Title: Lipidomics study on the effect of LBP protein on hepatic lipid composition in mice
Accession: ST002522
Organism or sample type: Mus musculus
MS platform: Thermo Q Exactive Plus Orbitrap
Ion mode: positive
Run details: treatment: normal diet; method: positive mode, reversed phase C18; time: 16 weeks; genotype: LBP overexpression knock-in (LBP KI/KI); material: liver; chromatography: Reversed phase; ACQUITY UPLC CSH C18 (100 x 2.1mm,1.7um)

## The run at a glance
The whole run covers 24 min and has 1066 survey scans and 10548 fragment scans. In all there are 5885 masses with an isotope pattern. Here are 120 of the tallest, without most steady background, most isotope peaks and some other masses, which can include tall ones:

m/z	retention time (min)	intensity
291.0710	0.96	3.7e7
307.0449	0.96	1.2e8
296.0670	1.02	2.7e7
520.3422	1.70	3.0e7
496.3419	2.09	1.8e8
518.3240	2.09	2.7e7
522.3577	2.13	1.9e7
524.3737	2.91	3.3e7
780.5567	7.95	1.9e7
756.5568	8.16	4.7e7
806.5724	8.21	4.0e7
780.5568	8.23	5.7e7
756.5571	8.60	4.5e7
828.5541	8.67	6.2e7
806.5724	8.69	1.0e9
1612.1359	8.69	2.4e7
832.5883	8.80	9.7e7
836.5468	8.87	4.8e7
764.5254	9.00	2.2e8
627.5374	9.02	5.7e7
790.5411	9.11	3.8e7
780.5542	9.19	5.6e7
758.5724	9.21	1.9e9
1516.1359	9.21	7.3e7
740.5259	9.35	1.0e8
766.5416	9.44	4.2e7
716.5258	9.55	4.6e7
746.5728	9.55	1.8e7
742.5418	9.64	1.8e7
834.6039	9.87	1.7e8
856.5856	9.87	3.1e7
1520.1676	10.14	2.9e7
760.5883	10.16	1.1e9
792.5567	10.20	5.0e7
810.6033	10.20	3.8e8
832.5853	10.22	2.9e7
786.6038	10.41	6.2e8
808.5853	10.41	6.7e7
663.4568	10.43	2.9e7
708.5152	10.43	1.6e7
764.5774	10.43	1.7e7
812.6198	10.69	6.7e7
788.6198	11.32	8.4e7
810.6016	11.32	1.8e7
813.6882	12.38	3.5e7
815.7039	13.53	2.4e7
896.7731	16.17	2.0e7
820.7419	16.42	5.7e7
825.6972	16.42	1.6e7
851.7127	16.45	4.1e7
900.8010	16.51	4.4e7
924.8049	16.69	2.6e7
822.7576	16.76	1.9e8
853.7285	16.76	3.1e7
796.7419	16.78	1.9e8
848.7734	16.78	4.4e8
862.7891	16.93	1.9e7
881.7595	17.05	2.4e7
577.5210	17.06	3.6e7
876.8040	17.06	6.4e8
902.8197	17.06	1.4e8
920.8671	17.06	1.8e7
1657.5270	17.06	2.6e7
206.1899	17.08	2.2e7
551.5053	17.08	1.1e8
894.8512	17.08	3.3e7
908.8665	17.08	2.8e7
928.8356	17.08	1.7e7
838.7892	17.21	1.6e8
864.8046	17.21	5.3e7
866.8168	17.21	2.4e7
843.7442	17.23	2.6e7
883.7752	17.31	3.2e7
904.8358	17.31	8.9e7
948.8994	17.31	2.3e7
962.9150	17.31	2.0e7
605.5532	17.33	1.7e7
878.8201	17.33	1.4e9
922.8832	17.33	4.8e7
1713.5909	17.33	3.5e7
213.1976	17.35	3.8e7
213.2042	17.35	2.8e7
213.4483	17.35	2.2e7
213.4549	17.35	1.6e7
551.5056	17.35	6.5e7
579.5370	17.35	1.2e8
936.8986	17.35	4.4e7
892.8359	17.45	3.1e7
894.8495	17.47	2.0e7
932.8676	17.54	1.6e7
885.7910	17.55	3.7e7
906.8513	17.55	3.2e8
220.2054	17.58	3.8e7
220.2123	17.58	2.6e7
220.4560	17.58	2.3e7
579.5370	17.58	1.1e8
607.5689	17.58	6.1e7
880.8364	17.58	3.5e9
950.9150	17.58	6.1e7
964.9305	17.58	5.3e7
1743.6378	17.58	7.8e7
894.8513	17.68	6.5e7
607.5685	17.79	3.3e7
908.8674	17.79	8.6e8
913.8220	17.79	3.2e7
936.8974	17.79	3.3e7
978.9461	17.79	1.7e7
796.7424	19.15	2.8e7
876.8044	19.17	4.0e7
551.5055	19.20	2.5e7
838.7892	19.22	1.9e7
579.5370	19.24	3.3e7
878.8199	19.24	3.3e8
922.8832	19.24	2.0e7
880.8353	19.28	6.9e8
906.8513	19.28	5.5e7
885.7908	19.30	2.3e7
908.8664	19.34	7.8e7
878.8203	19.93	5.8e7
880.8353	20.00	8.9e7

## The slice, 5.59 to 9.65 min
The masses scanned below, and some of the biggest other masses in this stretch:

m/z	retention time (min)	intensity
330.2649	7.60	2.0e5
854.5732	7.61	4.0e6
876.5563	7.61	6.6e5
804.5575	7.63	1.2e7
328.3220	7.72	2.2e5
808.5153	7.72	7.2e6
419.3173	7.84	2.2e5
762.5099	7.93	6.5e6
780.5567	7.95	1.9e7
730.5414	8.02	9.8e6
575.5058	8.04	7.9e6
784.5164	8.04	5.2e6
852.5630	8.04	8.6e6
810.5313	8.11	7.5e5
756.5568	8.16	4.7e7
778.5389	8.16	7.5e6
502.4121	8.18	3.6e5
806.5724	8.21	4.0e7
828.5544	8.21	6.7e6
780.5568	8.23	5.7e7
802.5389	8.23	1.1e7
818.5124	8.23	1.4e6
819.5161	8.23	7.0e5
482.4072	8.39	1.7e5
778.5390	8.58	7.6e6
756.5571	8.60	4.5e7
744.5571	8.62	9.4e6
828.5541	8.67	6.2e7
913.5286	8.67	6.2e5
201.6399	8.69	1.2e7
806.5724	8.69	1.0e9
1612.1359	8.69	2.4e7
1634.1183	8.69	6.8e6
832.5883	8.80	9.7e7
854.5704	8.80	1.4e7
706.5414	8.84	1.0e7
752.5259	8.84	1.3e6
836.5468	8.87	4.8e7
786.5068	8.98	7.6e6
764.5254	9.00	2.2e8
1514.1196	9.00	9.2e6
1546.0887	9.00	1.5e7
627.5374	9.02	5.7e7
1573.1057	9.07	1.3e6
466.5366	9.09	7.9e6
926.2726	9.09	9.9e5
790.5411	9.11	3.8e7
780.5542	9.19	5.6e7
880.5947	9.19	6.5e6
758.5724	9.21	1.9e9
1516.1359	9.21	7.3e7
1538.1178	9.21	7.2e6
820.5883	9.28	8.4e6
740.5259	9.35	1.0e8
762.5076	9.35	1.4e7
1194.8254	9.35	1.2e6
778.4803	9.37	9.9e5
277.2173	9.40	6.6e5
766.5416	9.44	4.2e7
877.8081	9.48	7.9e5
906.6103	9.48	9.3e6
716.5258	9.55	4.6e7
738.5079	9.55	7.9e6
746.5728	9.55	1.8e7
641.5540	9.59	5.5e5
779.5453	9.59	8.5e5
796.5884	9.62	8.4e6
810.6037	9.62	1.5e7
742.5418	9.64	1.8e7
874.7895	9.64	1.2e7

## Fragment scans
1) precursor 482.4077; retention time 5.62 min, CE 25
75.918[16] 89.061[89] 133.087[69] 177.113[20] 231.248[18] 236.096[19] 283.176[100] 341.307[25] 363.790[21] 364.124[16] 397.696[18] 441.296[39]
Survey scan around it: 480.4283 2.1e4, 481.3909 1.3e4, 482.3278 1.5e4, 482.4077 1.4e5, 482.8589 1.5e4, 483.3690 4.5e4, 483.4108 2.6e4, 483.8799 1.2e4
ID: Ion formula probably C25H56NO7+. This spectrum alone may not be enough to confirm it.

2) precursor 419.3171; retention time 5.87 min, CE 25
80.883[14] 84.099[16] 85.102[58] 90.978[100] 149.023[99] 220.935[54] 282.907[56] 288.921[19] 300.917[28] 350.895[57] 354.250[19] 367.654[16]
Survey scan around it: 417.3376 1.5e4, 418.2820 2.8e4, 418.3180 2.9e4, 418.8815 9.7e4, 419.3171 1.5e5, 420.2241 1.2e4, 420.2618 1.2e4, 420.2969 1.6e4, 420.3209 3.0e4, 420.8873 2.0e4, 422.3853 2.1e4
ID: Composition C26H43O4+; not identified further. Some main peaks are unassigned, so the spectrum may be mixed.

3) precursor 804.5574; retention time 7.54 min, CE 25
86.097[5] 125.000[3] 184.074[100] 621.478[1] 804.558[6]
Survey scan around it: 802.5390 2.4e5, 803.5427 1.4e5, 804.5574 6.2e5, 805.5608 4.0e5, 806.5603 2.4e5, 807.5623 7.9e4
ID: Ion C46H79NO8P+, likely [M+H]+ of C46H78NO8P; structure open. Estimated probability 0.98. Class: Glycerophospholipids.
Annotated peaks: 86.097 = C5H12N+; 184.074 = C5H15NO4P+; 804.558 = C46H79NO8P+ (precursor)

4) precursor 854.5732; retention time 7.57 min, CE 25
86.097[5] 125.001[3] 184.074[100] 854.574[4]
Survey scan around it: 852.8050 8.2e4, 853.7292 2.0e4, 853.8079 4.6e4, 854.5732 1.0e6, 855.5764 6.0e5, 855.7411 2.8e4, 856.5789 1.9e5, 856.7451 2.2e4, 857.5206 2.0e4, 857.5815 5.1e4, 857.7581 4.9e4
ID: [M+H]+ of PC 42:10, C50H80NO8P. Estimated probability 0.98.
Annotated peaks: 86.097 = C5H12N+; 184.074 = C5H15NO4P+; 854.574 = C50H81NO8P+ (precursor)

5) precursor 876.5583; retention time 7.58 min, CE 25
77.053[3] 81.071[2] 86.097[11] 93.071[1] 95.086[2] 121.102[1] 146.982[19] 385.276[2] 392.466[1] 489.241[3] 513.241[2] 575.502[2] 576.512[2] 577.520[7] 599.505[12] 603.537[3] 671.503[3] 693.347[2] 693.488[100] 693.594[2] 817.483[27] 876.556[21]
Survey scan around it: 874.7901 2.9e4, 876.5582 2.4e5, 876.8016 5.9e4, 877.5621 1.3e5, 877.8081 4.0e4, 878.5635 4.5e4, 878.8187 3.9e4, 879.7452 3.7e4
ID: Comes out with scan 4, and together they fit one molecule, C50H80NO8P, as [M+H]+ there and [M+Na]+ here. [M+Na]+ of PC 42:10, C50H80NO8P. Estimated probability 0.93.
Annotated peaks: 86.097 = C5H12N+; 146.982 = C2H5NaO4P+; 577.520 = C35H70NaO4+; 599.505 = C37H68NaO4+; 817.483 = C47H71NaO8P+ (C3H9N lost); 876.556 = C50H80NNaO8P+ (precursor)

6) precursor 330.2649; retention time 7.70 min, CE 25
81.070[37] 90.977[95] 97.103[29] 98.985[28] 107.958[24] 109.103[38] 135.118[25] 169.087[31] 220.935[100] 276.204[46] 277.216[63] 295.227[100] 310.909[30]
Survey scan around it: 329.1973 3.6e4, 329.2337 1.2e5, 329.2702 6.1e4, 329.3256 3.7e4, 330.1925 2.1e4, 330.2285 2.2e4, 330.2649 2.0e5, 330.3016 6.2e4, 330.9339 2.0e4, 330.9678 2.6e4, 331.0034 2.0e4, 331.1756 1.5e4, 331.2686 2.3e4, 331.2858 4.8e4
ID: Composition C18H36NO4+; not identified further. Another ion of the same compound would help confirm this.

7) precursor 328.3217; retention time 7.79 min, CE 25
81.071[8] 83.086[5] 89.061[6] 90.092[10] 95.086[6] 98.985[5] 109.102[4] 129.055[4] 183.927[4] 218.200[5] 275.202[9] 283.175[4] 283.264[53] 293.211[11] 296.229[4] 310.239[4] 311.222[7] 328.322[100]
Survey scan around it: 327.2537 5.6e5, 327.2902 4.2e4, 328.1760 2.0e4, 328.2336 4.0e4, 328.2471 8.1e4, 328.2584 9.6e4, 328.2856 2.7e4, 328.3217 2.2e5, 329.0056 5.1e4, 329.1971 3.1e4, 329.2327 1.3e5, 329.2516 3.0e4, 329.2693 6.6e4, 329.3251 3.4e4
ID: Ion formula probably C20H42NO2+. This spectrum alone may not be enough to confirm it. The spectrum may be mixed.

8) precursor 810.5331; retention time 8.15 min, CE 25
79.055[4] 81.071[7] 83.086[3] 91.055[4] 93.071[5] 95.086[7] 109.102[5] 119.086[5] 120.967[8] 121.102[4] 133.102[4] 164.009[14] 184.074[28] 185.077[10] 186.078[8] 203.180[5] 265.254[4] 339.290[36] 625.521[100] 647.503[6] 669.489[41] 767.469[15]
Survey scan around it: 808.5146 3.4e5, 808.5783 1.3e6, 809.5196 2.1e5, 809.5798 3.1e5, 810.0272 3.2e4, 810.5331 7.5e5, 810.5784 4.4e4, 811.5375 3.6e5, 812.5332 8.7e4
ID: Composition C44H77NO10P+; not identified further.

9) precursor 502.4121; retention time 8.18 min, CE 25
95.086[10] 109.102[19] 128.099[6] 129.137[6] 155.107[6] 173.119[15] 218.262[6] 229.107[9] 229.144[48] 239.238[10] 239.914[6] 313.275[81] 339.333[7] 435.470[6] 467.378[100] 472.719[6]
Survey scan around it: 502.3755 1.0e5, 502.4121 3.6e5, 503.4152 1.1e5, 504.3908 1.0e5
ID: Losses from the precursor: H2O + NH3 to 467.378. Fragments with one fitting formula: 173.119 C9H17O3+, 109.102 C8H13+, 95.086 C7H11+.

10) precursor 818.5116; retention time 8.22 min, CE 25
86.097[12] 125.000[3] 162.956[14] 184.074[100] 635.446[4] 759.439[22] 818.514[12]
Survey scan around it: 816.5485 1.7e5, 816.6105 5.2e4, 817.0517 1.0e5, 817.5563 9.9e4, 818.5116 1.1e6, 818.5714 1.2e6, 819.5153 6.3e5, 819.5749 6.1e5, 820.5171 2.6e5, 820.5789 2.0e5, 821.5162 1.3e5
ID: A weak lead: PC 36:5, C44H78NO8P, [M+K]+. Another ion of the same compound would help confirm this. Estimated probability 0.56. The spectrum may be mixed.
Annotated peaks: 86.097 = C5H12N+; 162.956 = C2H5KO4P+; 818.514 = C44H78KNO8P+ (precursor)

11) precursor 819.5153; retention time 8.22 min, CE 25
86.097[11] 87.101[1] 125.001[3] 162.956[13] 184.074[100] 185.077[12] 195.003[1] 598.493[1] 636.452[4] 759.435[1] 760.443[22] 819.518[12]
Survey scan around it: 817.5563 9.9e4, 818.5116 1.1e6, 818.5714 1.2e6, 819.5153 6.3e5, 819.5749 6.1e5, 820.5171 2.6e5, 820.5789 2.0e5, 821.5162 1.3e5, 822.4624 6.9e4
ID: Losses from the precursor: C3H9N to 760.443. Fragments with one fitting formula: 86.097 C5H12N+.

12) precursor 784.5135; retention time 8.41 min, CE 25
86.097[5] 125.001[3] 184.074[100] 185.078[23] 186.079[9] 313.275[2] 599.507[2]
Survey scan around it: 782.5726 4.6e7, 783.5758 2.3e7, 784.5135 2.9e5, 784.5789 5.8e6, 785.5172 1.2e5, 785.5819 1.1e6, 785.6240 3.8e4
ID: A weak lead: PC 34:5;O2, C42H74NO10P, [M+H]+. Estimated probability 0.62. The spectrum may be mixed.
Annotated peaks: 86.097 = C5H12N+; 184.074 = C5H15NO4P+

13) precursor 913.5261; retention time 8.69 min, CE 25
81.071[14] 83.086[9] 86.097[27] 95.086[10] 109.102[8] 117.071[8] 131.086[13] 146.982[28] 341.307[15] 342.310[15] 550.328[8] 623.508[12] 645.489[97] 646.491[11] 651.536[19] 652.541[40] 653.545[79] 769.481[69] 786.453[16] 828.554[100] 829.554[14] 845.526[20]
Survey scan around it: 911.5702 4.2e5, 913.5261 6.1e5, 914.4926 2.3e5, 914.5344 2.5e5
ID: Fragments with one fitting formula: 131.086 C10H11+, 117.071 C9H9+, 109.102 C8H13+, 95.086 C7H11+, 86.097 C5H12N+, 83.086 C6H11+, 81.071 C6H9+. Commonly read as 86.097 (leucine or isoleucine immonium), though other structures fit.

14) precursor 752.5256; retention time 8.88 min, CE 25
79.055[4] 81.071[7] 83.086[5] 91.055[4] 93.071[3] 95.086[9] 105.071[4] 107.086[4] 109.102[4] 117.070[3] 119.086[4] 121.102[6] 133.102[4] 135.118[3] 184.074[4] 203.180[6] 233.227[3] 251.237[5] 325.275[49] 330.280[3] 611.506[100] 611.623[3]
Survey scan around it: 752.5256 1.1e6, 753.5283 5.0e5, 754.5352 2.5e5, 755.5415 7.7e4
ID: Lipid: PE 37:5 (C42H74NO8P, [M+H]+).
Annotated peaks: 81.071 = C6H9+; 83.086 = C6H11+; 95.086 = C7H11+; 109.102 = C8H13+; 119.086 = C9H11+; 121.102 = C9H13+; 203.180 = C15H23+

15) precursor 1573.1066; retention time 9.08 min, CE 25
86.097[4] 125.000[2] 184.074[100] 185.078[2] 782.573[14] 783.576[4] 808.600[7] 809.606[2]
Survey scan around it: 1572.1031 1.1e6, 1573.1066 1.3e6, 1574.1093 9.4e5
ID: Ion formula probably C88H156N3O16P2+.
Annotated peaks: 184.074 = C5H15NO4P+

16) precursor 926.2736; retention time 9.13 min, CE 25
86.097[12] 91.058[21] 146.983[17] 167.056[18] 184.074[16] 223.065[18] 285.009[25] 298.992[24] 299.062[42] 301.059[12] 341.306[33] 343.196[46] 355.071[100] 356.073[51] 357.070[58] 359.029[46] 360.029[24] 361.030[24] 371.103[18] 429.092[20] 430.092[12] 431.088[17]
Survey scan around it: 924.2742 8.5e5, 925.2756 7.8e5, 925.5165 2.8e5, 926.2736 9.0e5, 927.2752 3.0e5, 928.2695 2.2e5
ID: Reads as siloxane background ion. Estimated probability 0.95.

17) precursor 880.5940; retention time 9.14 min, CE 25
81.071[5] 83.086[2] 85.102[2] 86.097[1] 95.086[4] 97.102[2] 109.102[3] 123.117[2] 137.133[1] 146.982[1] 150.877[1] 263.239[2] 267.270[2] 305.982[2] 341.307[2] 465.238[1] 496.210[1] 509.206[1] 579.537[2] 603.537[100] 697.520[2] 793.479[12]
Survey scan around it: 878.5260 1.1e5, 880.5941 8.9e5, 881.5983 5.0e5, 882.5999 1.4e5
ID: phosphatidylinositol; PI 36:2; C45H83O13P; [M+NH4]+.
Annotated peaks: 81.071 = C6H9+; 603.537 = C39H71O4+

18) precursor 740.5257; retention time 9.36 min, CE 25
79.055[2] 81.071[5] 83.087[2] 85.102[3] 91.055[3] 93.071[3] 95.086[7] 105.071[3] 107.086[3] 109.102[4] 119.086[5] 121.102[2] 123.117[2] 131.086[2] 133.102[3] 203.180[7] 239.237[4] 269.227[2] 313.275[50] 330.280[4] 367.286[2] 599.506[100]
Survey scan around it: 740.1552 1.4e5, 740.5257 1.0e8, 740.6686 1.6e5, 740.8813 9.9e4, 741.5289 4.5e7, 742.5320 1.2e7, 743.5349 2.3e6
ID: Fragments are those of a phosphatidylethanolamine. Mass fits PE 36:4, C41H74NO8P, as [M+H]+. Sum composition; the individual chains are not resolved.
Annotated peaks: 81.071 = C6H9+; 95.086 = C7H11+; 119.086 = C9H11+; 203.180 = C15H23+

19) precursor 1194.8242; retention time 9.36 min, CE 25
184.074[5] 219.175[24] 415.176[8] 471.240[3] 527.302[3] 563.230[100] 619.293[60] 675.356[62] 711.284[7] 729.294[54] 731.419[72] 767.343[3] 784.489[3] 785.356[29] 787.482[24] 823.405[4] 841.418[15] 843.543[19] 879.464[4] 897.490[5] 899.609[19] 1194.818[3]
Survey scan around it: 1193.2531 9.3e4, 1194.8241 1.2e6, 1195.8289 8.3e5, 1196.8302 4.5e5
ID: Ion formula probably C73H112NO12+.

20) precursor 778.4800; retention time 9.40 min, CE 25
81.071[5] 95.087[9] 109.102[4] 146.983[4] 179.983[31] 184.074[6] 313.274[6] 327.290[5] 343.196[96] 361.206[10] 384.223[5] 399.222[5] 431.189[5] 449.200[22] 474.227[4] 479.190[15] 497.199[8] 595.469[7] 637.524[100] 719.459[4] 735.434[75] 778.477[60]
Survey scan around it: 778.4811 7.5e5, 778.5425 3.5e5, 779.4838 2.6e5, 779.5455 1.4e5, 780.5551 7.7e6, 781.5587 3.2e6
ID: Appears at about the same time as scan 18, and together they fit one molecule, C41H74NO8P, as [M+H]+ there and [M+K]+ here. From this scan alone: Fragments with one fitting formula: 95.087 C7H11+, 81.071 C6H9+.

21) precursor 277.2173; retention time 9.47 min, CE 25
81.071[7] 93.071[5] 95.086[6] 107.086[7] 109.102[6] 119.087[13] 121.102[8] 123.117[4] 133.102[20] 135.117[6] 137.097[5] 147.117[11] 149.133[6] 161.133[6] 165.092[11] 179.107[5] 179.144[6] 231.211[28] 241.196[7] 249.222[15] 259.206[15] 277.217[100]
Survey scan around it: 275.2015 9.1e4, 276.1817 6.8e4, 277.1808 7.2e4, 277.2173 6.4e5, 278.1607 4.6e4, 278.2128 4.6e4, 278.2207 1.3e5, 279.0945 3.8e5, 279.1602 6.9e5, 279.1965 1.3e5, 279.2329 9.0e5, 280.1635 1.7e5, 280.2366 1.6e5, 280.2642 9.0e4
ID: Composition C18H29O2+; not identified further. Estimated probability 1.00.
Annotated peaks: 81.071 = C6H9+; 93.071 = C7H9+; 95.086 = C7H11+; 107.086 = C8H11+; 109.102 = C8H13+; 119.087 = C9H11+; 121.102 = C9H13+; 123.117 = C9H15+; 133.102 = C10H13+; 135.117 = C10H15+; 137.097 = C9H13O+; 147.117 = C11H15+; 149.133 = C11H17+; 161.133 = C12H17+; 165.092 = C10H13O2+; 179.107 = C11H15O2+ (C7H14 lost); 179.144 = C12H19O+ (C6H10O lost); 277.217 = C18H29O2+ (precursor)

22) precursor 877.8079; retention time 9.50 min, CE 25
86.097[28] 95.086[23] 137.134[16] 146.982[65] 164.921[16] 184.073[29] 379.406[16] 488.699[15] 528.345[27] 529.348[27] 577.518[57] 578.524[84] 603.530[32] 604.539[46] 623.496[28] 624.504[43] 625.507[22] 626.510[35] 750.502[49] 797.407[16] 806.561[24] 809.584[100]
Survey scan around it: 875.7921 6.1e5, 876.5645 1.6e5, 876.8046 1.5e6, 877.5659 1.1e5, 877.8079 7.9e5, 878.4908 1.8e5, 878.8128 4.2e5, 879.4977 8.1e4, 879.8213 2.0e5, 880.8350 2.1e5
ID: Composition C55H106NO6+; not identified further. What was isolated is the M+1 isotope of that ion.

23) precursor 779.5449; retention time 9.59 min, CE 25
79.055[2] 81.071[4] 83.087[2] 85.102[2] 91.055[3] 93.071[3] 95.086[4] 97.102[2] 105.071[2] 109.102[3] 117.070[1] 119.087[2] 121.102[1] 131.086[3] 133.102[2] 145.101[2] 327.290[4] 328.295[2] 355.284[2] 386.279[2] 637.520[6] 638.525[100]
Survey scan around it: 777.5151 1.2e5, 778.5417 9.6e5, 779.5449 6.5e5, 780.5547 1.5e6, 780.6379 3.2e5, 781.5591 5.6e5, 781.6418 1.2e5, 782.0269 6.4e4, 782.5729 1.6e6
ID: Composition C44H77NO8P+; not identified further. Estimated probability 0.92. Class: Glycerophospholipids. What was isolated is the M+1 isotope of that ion.

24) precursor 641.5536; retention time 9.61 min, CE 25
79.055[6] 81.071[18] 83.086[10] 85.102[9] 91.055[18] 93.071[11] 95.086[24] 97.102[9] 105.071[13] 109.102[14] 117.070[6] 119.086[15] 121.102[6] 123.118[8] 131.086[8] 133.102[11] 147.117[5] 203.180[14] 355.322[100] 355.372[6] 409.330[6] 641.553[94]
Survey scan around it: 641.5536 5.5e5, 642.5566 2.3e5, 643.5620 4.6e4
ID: Ion formula probably C42H73O4+. Estimated probability 0.80.
Annotated peaks: 79.055 = C6H7+; 81.071 = C6H9+; 83.086 = C6H11+; 85.102 = C6H13+; 91.055 = C7H7+; 93.071 = C7H9+; 95.086 = C7H11+; 97.102 = C7H13+; 105.071 = C8H9+; 109.102 = C8H13+; 117.070 = C9H9+; 119.086 = C9H11+; 121.102 = C9H13+; 123.118 = C9H15+; 131.086 = C10H11+; 133.102 = C10H13+; 203.180 = C15H23+; 641.553 = C42H73O4+ (precursor)

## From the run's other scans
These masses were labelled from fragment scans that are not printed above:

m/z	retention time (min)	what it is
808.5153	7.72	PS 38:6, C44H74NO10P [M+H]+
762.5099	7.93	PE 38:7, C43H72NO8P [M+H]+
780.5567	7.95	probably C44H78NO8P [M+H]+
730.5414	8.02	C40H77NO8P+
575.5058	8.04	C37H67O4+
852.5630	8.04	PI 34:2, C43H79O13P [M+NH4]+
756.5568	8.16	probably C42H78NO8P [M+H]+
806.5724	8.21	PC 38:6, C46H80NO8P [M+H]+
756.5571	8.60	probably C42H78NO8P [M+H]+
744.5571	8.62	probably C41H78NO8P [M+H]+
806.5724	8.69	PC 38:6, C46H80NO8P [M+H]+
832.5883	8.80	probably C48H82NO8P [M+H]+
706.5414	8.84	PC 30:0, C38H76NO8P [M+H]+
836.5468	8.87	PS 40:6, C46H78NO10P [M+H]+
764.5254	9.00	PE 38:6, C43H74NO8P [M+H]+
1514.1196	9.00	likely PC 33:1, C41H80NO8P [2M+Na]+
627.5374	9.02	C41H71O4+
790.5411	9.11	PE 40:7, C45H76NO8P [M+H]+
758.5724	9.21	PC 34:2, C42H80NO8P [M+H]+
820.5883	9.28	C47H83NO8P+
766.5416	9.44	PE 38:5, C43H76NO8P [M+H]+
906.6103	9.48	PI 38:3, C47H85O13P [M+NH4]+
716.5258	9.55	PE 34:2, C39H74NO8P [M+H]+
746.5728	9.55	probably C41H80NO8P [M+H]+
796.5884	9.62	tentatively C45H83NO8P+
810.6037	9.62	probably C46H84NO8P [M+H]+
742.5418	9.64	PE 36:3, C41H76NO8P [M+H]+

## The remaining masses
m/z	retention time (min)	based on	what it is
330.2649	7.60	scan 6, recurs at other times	probably C18H36NO4+ (perhaps background, or a peak's tail)
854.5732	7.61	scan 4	PC 42:10, C50H80NO8P [M+H]+
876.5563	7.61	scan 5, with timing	probably [M+Na]+ of the molecule that gives 854.5732 (PC 42:10)
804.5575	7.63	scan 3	probably C46H78NO8P [M+H]+
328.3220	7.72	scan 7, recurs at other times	tentatively C20H42NO2+ (the spectrum may be mixed) (perhaps background, or a peak's tail)
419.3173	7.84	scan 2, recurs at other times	probably C26H43O4+ (the spectrum may be mixed) (perhaps background, or a peak's tail)
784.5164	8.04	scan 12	tentatively PC 34:5;O2, C42H74NO10P [M+H]+ (the spectrum may be mixed)
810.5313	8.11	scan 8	probably C44H77NO10P+
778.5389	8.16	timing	probably [M+Na]+ of the molecule that gives 756.5568 (C42H78NO8P)
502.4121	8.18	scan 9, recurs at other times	not assigned (perhaps background, or a peak's tail)
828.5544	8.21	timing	probably [M+Na]+ of the molecule that gives 806.5724 (PC 38:6)
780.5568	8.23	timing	probably [M+H]+ of the molecule that gives 818.5124 (tentatively PC 36:5)
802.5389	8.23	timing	probably [M+Na]+ of the molecule that gives 818.5124 (tentatively PC 36:5)
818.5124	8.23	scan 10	tentatively PC 36:5, C44H78NO8P [M+K]+ (the spectrum may be mixed)
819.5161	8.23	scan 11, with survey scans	probably an isotope peak of 818.5124
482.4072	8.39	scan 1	tentatively C25H56NO7+
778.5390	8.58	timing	probably [M+Na]+ of the molecule that gives 756.5571 (C42H78NO8P)
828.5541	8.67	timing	probably [M+Na]+ of the molecule that gives 806.5724 (PC 38:6)
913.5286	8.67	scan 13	not assigned
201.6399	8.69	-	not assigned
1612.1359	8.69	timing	probably [2M+H]+ of the molecule that gives 806.5724 (PC 38:6)
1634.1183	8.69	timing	probably [2M+Na]+ of the molecule that gives 806.5724 (PC 38:6)
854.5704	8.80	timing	probably [M+Na]+ of the molecule that gives 832.5883 (C48H82NO8P)
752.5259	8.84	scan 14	PE 37:5, C42H74NO8P [M+H]+
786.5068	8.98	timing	probably [M+Na]+ of the molecule that gives 764.5254 (PE 38:6)
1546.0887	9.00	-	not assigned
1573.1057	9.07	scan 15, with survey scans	probably an isotope peak of 1572.1042, and not the ion that its scan alone suggests
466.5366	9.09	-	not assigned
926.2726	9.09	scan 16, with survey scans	probably an isotope peak of 924.2734
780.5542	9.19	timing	probably [M+Na]+ of the molecule that gives 758.5724 (PC 34:2)
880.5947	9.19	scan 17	PI 36:2, C45H83O13P [M+NH4]+
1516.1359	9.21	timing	probably [2M+H]+ of the molecule that gives 758.5724 (PC 34:2)
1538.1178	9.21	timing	probably [2M+Na]+ of the molecule that gives 758.5724 (PC 34:2)
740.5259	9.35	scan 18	PE 36:4, C41H74NO8P [M+H]+
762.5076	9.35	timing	probably [M+Na]+ of the molecule that gives 740.5259 (PE 36:4)
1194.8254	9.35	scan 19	tentatively C73H112NO12+
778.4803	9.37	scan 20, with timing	probably [M+K]+ of the molecule that gives 740.5259 (PE 36:4)
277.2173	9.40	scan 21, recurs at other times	C18H29O2+ (perhaps background, or a peak's tail)
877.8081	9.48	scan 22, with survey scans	probably an isotope peak of 876.8046
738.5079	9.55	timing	probably [M+Na]+ of the molecule that gives 716.5258 (PE 34:2)
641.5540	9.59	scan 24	tentatively C42H73O4+
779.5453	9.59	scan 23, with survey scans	probably an isotope peak of 778.5418
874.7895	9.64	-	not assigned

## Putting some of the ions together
- At 7.61 min, 2 masses probably come from one molecule, PC 42:10 (C50H80NO8P): 854.5732 [M+H]+ and 876.5563 [M+Na]+.
- At 8.16 min, 2 masses probably come from one molecule, C42H78NO8P: 756.5568 [M+H]+ and 778.5389 [M+Na]+.
- At 8.21 min, 2 masses probably come from one molecule, PC 38:6 (C46H80NO8P): 806.5724 [M+H]+ and 828.5544 [M+Na]+.
- At 8.23 min, 3 masses probably come from one molecule, tentatively PC 36:5 (C44H78NO8P): 818.5124 [M+K]+, 780.5568 [M+H]+ and 802.5389 [M+Na]+.
- At 8.60 min, 2 masses probably come from one molecule, C42H78NO8P: 756.5571 [M+H]+ and 778.5390 [M+Na]+.
- At 8.69 min, 4 masses probably come from one molecule, PC 38:6 (C46H80NO8P): 806.5724 [M+H]+, 828.5541 [M+Na]+, 1612.1359 [2M+H]+ and 1634.1183 [2M+Na]+.
- At 8.80 min, 2 masses probably come from one molecule, C48H82NO8P: 832.5883 [M+H]+ and 854.5704 [M+Na]+.
- At 9.00 min, 2 masses probably come from one molecule, PE 38:6 (C43H74NO8P): 764.5254 [M+H]+ and 786.5068 [M+Na]+.
- At 9.21 min, 4 masses probably come from one molecule, PC 34:2 (C42H80NO8P): 758.5724 [M+H]+, 780.5542 [M+Na]+, 1516.1359 [2M+H]+ and 1538.1178 [2M+Na]+.
- At 9.35 min, 3 masses probably come from one molecule, PE 36:4 (C41H74NO8P): 740.5259 [M+H]+, 762.5076 [M+Na]+ and 778.4803 [M+K]+.
- At 9.55 min, 2 masses probably come from one molecule, PE 34:2 (C39H74NO8P): 716.5258 [M+H]+ and 738.5079 [M+Na]+.